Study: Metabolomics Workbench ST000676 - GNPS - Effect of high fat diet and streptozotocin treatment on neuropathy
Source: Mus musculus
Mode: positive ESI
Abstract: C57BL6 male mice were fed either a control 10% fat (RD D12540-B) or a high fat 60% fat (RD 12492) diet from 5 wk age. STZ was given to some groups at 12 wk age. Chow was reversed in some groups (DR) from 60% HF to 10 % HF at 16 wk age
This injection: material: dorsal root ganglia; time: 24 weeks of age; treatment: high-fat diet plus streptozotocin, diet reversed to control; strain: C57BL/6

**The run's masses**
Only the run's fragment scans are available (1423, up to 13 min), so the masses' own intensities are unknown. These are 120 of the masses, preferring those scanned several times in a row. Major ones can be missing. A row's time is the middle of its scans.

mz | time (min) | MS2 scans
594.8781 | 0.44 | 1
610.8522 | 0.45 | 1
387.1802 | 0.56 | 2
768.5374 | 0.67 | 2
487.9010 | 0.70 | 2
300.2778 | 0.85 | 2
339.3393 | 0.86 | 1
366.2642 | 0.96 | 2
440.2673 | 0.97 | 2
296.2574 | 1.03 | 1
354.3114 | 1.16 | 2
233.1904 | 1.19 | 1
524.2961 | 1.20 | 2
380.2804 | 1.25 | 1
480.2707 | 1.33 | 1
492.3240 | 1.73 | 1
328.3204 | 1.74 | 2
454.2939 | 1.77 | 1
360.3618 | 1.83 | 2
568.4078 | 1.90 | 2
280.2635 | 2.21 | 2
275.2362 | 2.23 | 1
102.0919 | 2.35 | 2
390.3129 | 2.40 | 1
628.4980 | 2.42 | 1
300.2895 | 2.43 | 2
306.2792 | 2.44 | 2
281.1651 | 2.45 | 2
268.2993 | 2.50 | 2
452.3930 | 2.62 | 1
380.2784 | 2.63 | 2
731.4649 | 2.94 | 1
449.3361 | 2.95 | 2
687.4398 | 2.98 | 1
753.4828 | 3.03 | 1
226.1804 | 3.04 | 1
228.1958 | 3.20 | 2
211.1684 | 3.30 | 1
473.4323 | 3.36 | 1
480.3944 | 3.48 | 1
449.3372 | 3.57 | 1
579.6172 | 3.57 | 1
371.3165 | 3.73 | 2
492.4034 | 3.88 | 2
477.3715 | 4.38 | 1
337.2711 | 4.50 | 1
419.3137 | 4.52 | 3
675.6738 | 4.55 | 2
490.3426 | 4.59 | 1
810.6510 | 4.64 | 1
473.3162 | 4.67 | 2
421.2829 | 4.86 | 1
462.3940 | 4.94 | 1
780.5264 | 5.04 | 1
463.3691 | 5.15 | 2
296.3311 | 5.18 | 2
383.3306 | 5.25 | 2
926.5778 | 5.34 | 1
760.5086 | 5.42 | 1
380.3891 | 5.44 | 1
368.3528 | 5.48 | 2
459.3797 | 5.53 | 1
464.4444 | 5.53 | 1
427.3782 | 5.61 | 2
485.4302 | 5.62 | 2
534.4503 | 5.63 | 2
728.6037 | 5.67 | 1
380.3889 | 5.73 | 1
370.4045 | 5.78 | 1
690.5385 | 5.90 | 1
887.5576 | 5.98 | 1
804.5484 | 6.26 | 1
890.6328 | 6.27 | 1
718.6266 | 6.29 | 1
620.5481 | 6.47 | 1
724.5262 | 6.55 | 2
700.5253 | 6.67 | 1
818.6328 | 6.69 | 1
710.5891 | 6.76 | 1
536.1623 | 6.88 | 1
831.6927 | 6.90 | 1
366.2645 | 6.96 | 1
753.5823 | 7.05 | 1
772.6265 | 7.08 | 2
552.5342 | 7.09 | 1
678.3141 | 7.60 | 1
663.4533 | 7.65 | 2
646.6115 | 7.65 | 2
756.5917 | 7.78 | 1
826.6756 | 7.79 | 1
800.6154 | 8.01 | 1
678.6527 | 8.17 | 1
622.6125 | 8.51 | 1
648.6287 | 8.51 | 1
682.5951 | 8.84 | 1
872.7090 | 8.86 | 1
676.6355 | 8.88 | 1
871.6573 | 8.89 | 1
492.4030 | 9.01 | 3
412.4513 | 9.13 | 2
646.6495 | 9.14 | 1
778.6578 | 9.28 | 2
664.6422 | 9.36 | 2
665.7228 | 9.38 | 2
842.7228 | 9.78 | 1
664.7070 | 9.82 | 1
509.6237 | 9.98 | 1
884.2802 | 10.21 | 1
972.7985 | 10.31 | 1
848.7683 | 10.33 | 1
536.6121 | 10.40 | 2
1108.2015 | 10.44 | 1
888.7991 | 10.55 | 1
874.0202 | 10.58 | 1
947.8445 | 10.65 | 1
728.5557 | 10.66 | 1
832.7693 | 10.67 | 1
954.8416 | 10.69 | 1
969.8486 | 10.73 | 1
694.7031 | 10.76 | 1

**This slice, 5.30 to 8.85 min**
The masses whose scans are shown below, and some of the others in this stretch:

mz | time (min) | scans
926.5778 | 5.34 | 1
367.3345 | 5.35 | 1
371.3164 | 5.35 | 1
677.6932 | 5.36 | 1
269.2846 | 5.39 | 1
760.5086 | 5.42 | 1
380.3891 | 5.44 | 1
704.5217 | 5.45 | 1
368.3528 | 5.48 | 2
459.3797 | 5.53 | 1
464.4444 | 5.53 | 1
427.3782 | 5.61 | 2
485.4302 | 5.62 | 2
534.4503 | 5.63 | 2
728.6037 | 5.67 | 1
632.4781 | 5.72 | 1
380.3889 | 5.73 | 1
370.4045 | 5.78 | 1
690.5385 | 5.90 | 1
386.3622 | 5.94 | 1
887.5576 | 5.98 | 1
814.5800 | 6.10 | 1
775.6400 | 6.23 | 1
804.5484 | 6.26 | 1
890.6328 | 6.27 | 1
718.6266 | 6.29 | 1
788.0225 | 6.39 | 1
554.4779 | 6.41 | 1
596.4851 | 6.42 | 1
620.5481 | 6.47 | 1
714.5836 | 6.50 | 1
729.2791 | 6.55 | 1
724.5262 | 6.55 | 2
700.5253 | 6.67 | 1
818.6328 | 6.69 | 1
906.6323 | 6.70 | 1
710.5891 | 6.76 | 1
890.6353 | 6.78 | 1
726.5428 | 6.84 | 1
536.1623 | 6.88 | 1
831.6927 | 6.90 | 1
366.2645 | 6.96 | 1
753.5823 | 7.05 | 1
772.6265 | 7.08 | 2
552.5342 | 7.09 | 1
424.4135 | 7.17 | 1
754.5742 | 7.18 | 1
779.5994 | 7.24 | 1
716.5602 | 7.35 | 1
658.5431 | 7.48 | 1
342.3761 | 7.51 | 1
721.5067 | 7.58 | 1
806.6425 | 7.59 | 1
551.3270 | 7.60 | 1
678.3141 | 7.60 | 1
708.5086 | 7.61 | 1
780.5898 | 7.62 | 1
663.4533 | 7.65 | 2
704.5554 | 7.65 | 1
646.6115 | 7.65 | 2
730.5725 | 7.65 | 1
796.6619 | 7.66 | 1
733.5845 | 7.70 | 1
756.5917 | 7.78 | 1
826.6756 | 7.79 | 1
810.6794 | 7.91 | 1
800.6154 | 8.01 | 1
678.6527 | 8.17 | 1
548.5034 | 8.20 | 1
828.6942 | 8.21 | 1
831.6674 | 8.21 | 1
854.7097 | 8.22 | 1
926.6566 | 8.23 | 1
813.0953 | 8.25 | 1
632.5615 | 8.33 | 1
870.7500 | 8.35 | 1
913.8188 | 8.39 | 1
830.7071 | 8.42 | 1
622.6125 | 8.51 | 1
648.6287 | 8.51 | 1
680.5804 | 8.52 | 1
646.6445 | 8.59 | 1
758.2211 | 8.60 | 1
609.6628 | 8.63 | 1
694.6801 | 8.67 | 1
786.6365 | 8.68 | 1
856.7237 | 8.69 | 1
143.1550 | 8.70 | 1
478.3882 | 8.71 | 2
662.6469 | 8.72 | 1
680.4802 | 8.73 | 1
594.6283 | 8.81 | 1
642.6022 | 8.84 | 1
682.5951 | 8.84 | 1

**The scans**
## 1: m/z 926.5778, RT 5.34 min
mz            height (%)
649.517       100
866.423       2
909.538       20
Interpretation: Ion C49H85NO13P+, likely [M+NH4]+ of C49H81O13P; structure open. This scan alone may not settle the call. (p = 0.81).
Peak formulas, by exact mass:
- 649.517 C36H74O7P+

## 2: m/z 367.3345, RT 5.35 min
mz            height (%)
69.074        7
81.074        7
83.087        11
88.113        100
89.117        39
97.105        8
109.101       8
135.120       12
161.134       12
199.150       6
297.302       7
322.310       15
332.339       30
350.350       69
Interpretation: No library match. No formula scored well. Low-mass fragments fit 109.101 C8H13+.

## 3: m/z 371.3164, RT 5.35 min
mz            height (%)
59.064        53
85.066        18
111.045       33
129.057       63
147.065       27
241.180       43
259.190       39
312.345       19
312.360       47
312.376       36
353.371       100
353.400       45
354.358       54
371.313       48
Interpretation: Composition C22H43O4+; not identified further. This scan alone may not settle the call.

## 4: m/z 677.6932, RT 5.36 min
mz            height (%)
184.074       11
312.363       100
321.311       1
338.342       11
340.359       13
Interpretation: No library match. Formula candidates: C44H89N2O2+ 0.35.

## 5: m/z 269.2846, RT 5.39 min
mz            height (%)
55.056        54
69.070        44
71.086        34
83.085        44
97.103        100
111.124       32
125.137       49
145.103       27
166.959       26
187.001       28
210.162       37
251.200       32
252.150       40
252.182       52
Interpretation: Tentative composition C18H37O+. This scan alone may not settle the call.

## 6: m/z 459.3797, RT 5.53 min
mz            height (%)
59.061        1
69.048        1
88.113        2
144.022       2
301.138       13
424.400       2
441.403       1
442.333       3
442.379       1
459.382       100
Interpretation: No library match. No formula scored well. Low-mass fragments fit 88.113 C5H14N+, 59.061 C2H7N2+.

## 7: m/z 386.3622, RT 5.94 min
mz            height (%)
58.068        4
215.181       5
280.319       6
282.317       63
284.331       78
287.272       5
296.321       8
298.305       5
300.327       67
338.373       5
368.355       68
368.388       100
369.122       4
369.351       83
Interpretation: Tentative composition C23H48NO3+. (p = 0.67).
Peak formulas, by exact mass:
- 368.355 C23H46NO2+ loss of H2O
- 300.327 C19H42NO+ loss of C4H6O2
- 284.331 C19H42N+
- 282.317 C19H40N+

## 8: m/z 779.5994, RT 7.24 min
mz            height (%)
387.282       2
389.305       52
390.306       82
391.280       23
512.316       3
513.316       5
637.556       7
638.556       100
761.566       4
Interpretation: Tentative composition C44H84NaO9+. Another ion of the same compound would help confirm this.

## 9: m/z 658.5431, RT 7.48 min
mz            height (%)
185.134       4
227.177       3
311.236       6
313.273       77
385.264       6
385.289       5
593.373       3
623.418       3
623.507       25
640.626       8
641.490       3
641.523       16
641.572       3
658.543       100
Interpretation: Tentative composition C41H72NO5+.
Peak formulas, by exact mass:
- 658.543 C41H72NO5+ precursor
- 623.507 C41H67O4+ loss of H2O + NH3
- 313.273 C19H37O3+
- 311.236 C22H31O+
- 185.134 C14H17+

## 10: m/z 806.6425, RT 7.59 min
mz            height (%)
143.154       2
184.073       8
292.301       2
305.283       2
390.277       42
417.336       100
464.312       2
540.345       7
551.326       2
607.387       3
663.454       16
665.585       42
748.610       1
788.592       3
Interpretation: Tentatively the lipid HexCer 40:1;O2 (C46H89NO8, [M+Na]+). Another ion of the same compound would help confirm this. (p = 0.55)

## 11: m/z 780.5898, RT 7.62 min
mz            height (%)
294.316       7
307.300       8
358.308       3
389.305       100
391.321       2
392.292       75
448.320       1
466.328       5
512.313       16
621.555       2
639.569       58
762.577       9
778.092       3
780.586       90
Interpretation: C45H82NO7P, [M+H]+: PE O-40:5 or an isomer (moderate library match). Sum composition; the individual chains are not resolved. Compound class: ether phosphatidylethanolamine.
Peak formulas, by exact mass:
- 780.586 C45H83NO7P+ precursor
- 762.577 C45H81NO6P+ loss of H2O
- 639.569 C43H75O3+
- 512.313 C27H47NO6P+
- 448.320 C23H47NO5P+
- 392.292 C20H43NO4P+
- 389.305 C25H41O3+
- 307.300 C21H39O+
- 294.316 C20H40N+

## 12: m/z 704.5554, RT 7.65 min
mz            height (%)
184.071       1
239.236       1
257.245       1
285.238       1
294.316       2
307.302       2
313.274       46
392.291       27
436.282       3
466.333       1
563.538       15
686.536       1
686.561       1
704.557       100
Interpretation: Tentative composition C39H79NO7P+. This scan alone may not settle the call. (p = 0.66).
Peak formulas, by exact mass:
- 704.557 C39H79NO7P+ precursor
- 436.282 C21H43NO6P+
- 313.274 C19H37O3+
- 307.302 C21H39O+
- 294.316 C20H40N+

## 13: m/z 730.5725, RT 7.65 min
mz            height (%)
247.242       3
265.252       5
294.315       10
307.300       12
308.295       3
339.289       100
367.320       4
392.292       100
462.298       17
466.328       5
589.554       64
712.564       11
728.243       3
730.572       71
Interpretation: Ion C41H81NO7P+, likely [M+H]+ of C41H80NO7P; structure open. (p = 0.99). Class: Glycerophospholipids.
Peak formulas, by exact mass:
- 730.572 C41H81NO7P+ precursor
- 712.564 C41H79NO6P+ loss of H2O
- 589.554 C39H73O3+
- 466.328 C23H49NO6P+
- 462.298 C23H45NO6P+
- 392.292 C20H43NO4P+
- 339.289 C21H39O3+
- 307.300 C21H39O+
- 294.315 C20H40N+
- 265.252 C18H33O+

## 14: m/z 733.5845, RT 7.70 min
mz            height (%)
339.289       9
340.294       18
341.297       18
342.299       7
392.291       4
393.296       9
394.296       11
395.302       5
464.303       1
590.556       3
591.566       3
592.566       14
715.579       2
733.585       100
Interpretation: Tentative composition C40H82N2O7P+. Another ion of the same compound would help confirm this. (p = 0.64).
Peak formulas, by exact mass:
- 733.585 C40H82N2O7P+ precursor
- 715.579 C40H80N2O6P+ loss of H2O
- 592.566 C38H74NO3+
- 394.296 C23H40NO4+
- 339.289 C21H39O3+

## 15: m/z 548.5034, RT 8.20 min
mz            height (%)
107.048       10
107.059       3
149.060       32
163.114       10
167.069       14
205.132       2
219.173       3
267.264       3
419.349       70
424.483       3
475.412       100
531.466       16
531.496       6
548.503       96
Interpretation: Composition C35H66NO3+; not identified further. This scan alone may not settle the call.

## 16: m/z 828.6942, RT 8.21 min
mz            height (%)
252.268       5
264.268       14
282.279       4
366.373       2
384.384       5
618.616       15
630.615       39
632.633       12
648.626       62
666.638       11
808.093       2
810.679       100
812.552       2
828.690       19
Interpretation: Composition C48H94NO9+; not identified further. This scan alone may not settle the call.

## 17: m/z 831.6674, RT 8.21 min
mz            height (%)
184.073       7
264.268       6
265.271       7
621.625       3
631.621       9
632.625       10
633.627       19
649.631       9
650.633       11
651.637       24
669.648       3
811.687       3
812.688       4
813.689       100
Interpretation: Tentative composition C49H92NaO8+. Another ion of the same compound would help confirm this.

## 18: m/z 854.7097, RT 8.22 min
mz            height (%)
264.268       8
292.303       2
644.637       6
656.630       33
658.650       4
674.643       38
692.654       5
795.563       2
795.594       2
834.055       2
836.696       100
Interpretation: Tentatively the lipid HexCer 44:2;O3 (C50H95NO9, [M+H]+). (p = 0.51).
Peak formulas, by exact mass:
- 836.696 C50H94NO8+ loss of H2O
- 692.654 C44H86NO4+
- 674.643 C44H84NO3+
- 658.650 C44H84NO2+
- 644.637 C43H82NO2+
- 264.268 C18H34N+

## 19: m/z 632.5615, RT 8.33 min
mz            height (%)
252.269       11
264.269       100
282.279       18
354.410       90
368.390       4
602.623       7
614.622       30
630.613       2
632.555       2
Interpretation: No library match. Formula candidates: C40H74NO4+ 0.83. Assuming C40H74NO4+: assigned product ions: 354.410 C24H52N+, 282.279 C18H36NO+, 264.269 C18H34N+, 252.269 C17H34N+.

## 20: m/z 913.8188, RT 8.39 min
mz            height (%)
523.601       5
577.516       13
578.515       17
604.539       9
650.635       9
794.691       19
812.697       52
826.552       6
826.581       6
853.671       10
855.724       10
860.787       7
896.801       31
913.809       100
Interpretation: Tentative composition C59H109O6+.

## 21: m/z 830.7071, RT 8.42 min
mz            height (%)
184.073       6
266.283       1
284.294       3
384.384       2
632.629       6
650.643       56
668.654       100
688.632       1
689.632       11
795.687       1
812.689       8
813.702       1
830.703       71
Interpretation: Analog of HexCer 42:0;O4; mass difference -15.9949, -O. Likely C48H95NO9, observed as [M+H]+. The scaffold is a hypothesis.
Peak formulas, by exact mass:
- 830.703 C48H96NO9+ precursor
- 650.643 C42H84NO3+
- 384.384 C24H50NO2+

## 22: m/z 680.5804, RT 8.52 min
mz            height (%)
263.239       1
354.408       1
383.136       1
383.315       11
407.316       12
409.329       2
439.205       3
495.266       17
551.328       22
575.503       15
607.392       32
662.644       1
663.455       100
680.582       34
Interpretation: Tentative composition C41H78NO6+. This scan alone may not settle the call. Much of the strong signal is not assigned to this ion.

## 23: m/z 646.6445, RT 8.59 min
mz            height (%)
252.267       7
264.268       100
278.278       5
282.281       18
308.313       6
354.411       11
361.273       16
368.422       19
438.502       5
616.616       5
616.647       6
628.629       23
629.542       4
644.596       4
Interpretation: Ion C43H84NO2+, likely [M+H-H2O]+ of C43H85NO3; structure open. (p = 0.86). Class: Sphingolipids. This scan alone may not settle the call.
Peak formulas, by exact mass:
- 354.411 C24H52N+
- 282.281 C18H36NO+
- 264.268 C18H34N+

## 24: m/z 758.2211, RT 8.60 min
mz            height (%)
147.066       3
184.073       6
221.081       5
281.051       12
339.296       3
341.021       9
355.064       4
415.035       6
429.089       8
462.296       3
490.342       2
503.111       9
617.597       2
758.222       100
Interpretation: Likely siloxane background ion. This scan alone may not settle the call. (p = 0.93)

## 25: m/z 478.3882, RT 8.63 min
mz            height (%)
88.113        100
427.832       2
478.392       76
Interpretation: Tentative composition C29H52NO4+.

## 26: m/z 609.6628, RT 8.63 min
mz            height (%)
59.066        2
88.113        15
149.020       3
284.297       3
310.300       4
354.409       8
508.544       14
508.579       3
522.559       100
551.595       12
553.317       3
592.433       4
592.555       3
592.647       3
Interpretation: Likely inorganic or metal-containing ion. (p = 0.80)

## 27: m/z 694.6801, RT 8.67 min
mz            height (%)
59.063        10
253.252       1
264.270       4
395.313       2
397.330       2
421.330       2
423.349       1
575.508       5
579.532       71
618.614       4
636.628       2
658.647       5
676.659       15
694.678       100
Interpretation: Likely inorganic or metal-containing ion. This scan alone may not settle the call. (p = 0.78)

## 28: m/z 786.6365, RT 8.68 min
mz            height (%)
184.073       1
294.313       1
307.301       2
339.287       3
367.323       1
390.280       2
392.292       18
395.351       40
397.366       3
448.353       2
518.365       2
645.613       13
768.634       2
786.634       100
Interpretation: [M+H]+ of PE O-40:2, C45H88NO7P; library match, given at the level the spectrum supports. Compound class: ether phosphatidylethanolamine.
Peak formulas, by exact mass:
- 786.634 C45H89NO7P+ precursor
- 395.351 C25H47O3+
- 392.292 C20H43NO4P+
- 307.301 C21H39O+
- 184.073 C5H15NO4P+

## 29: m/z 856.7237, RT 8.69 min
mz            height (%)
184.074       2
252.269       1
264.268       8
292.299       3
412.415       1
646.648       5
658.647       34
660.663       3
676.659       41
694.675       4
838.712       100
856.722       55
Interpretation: Tentatively the lipid HexCer 44:1;O3 (C50H97NO9, [M+H]+). (p = 0.50).
Peak formulas, by exact mass:
- 856.722 C50H98NO9+ precursor
- 838.712 C50H96NO8+ loss of H2O
- 676.659 C44H86NO3+
- 646.648 C43H84NO2+
- 264.268 C18H34N+

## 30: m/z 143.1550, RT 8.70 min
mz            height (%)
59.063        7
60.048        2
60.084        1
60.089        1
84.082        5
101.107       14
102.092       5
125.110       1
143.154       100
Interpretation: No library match. No formula scored well. Losses from the precursor: C3H6 to 101.107, C3H9N to 84.082. Low-mass fragments fit 101.107 C5H13N2+.

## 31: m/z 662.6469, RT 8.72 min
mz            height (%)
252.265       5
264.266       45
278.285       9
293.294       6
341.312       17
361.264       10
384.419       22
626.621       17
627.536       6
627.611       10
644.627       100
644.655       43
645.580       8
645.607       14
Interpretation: Tentative composition C43H84NO3+. This scan alone may not settle the call.

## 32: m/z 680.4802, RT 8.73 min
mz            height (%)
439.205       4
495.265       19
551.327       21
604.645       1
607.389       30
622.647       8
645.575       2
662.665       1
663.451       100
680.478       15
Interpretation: Tentative composition C42H67NO4P+. Another ion of the same compound would help confirm this.

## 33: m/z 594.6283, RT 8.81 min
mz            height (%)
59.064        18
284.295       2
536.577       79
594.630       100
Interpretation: Likely inorganic or metal-containing ion. (p = 0.80)

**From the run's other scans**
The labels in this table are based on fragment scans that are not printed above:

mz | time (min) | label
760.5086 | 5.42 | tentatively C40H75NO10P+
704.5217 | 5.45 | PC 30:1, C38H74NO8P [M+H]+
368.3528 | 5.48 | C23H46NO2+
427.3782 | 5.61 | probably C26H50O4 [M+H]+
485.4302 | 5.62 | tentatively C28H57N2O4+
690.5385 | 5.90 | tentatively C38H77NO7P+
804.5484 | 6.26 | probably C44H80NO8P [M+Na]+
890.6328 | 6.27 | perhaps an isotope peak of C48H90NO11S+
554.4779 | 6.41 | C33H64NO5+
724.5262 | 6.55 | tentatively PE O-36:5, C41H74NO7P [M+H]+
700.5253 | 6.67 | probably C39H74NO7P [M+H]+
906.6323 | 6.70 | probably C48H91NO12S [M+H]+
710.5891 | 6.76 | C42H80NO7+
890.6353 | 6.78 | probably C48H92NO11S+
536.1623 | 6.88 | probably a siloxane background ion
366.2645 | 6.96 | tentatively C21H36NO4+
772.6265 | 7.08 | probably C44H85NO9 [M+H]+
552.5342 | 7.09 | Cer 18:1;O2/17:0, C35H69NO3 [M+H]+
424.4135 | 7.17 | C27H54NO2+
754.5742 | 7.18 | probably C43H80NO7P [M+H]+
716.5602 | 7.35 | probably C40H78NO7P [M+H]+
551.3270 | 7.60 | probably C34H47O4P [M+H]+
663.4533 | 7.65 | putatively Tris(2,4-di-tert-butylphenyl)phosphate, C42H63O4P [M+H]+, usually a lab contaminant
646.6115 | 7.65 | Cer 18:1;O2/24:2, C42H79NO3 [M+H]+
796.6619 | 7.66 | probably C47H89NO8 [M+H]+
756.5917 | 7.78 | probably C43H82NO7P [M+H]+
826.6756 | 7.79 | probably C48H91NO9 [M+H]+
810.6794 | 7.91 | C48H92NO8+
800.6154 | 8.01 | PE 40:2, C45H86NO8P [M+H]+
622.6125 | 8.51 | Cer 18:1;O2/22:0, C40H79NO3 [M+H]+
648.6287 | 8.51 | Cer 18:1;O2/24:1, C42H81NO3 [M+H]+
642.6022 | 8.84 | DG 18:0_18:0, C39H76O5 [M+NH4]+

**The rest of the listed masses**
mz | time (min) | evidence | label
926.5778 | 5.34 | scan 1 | probably C49H81O13P [M+NH4]+
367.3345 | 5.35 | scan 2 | unassigned
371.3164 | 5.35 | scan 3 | probably C22H43O4+
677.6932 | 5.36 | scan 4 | unassigned
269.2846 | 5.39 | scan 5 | tentatively C18H37O+
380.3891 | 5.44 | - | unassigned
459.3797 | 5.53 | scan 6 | unassigned
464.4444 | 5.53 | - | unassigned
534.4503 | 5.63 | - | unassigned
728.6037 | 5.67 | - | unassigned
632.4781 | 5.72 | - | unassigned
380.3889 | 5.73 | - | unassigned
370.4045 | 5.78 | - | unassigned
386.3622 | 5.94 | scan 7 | tentatively C23H48NO3+
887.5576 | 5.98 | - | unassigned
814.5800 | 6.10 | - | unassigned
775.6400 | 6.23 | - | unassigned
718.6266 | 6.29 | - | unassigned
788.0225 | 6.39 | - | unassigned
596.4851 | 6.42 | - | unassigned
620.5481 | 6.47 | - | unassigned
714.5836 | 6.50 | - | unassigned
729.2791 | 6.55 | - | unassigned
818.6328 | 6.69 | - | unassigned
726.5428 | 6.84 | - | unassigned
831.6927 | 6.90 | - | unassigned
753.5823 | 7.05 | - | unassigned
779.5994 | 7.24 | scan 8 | tentatively C44H84NaO9+
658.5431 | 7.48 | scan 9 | tentatively C41H72NO5+
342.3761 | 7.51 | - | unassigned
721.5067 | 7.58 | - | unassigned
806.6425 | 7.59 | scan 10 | tentatively HexCer 40:1;O2, C46H89NO8 [M+Na]+
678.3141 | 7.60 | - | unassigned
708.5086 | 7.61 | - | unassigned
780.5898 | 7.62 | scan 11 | tentatively PE O-40:5 or an isomer, C45H82NO7P [M+H]+
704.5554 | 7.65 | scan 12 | tentatively C39H79NO7P+
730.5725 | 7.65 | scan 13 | probably C41H80NO7P [M+H]+
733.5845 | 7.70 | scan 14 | tentatively C40H82N2O7P+
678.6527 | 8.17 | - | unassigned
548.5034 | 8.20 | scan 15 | probably C35H66NO3+
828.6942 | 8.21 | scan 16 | probably C48H94NO9+
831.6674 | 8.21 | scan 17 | tentatively C49H92NaO8+
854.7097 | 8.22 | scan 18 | tentatively HexCer 44:2;O3, C50H95NO9 [M+H]+
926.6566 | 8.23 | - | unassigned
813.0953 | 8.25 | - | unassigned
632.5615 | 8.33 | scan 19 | unassigned
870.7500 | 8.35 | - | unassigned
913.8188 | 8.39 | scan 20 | tentatively C59H109O6+
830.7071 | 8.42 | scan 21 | probably C48H95NO9 [M+H]+
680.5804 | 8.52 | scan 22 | tentatively C41H78NO6+ (the spectrum may be mixed)
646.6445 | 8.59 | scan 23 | probably C43H85NO3 [M+H-H2O]+
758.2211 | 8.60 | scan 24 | probably a siloxane background ion
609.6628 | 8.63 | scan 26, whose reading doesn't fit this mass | unassigned
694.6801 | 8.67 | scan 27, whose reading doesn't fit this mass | unassigned
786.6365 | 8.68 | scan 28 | putatively PE O-40:2, C45H88NO7P [M+H]+
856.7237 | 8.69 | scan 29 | tentatively HexCer 44:1;O3, C50H97NO9 [M+H]+
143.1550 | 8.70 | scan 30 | unassigned
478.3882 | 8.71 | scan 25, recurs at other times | tentatively C29H52NO4+ (perhaps background, or a peak's tail)
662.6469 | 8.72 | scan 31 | tentatively C43H84NO3+
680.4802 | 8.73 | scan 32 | tentatively C42H67NO4P+
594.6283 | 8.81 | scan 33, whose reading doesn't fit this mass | unassigned
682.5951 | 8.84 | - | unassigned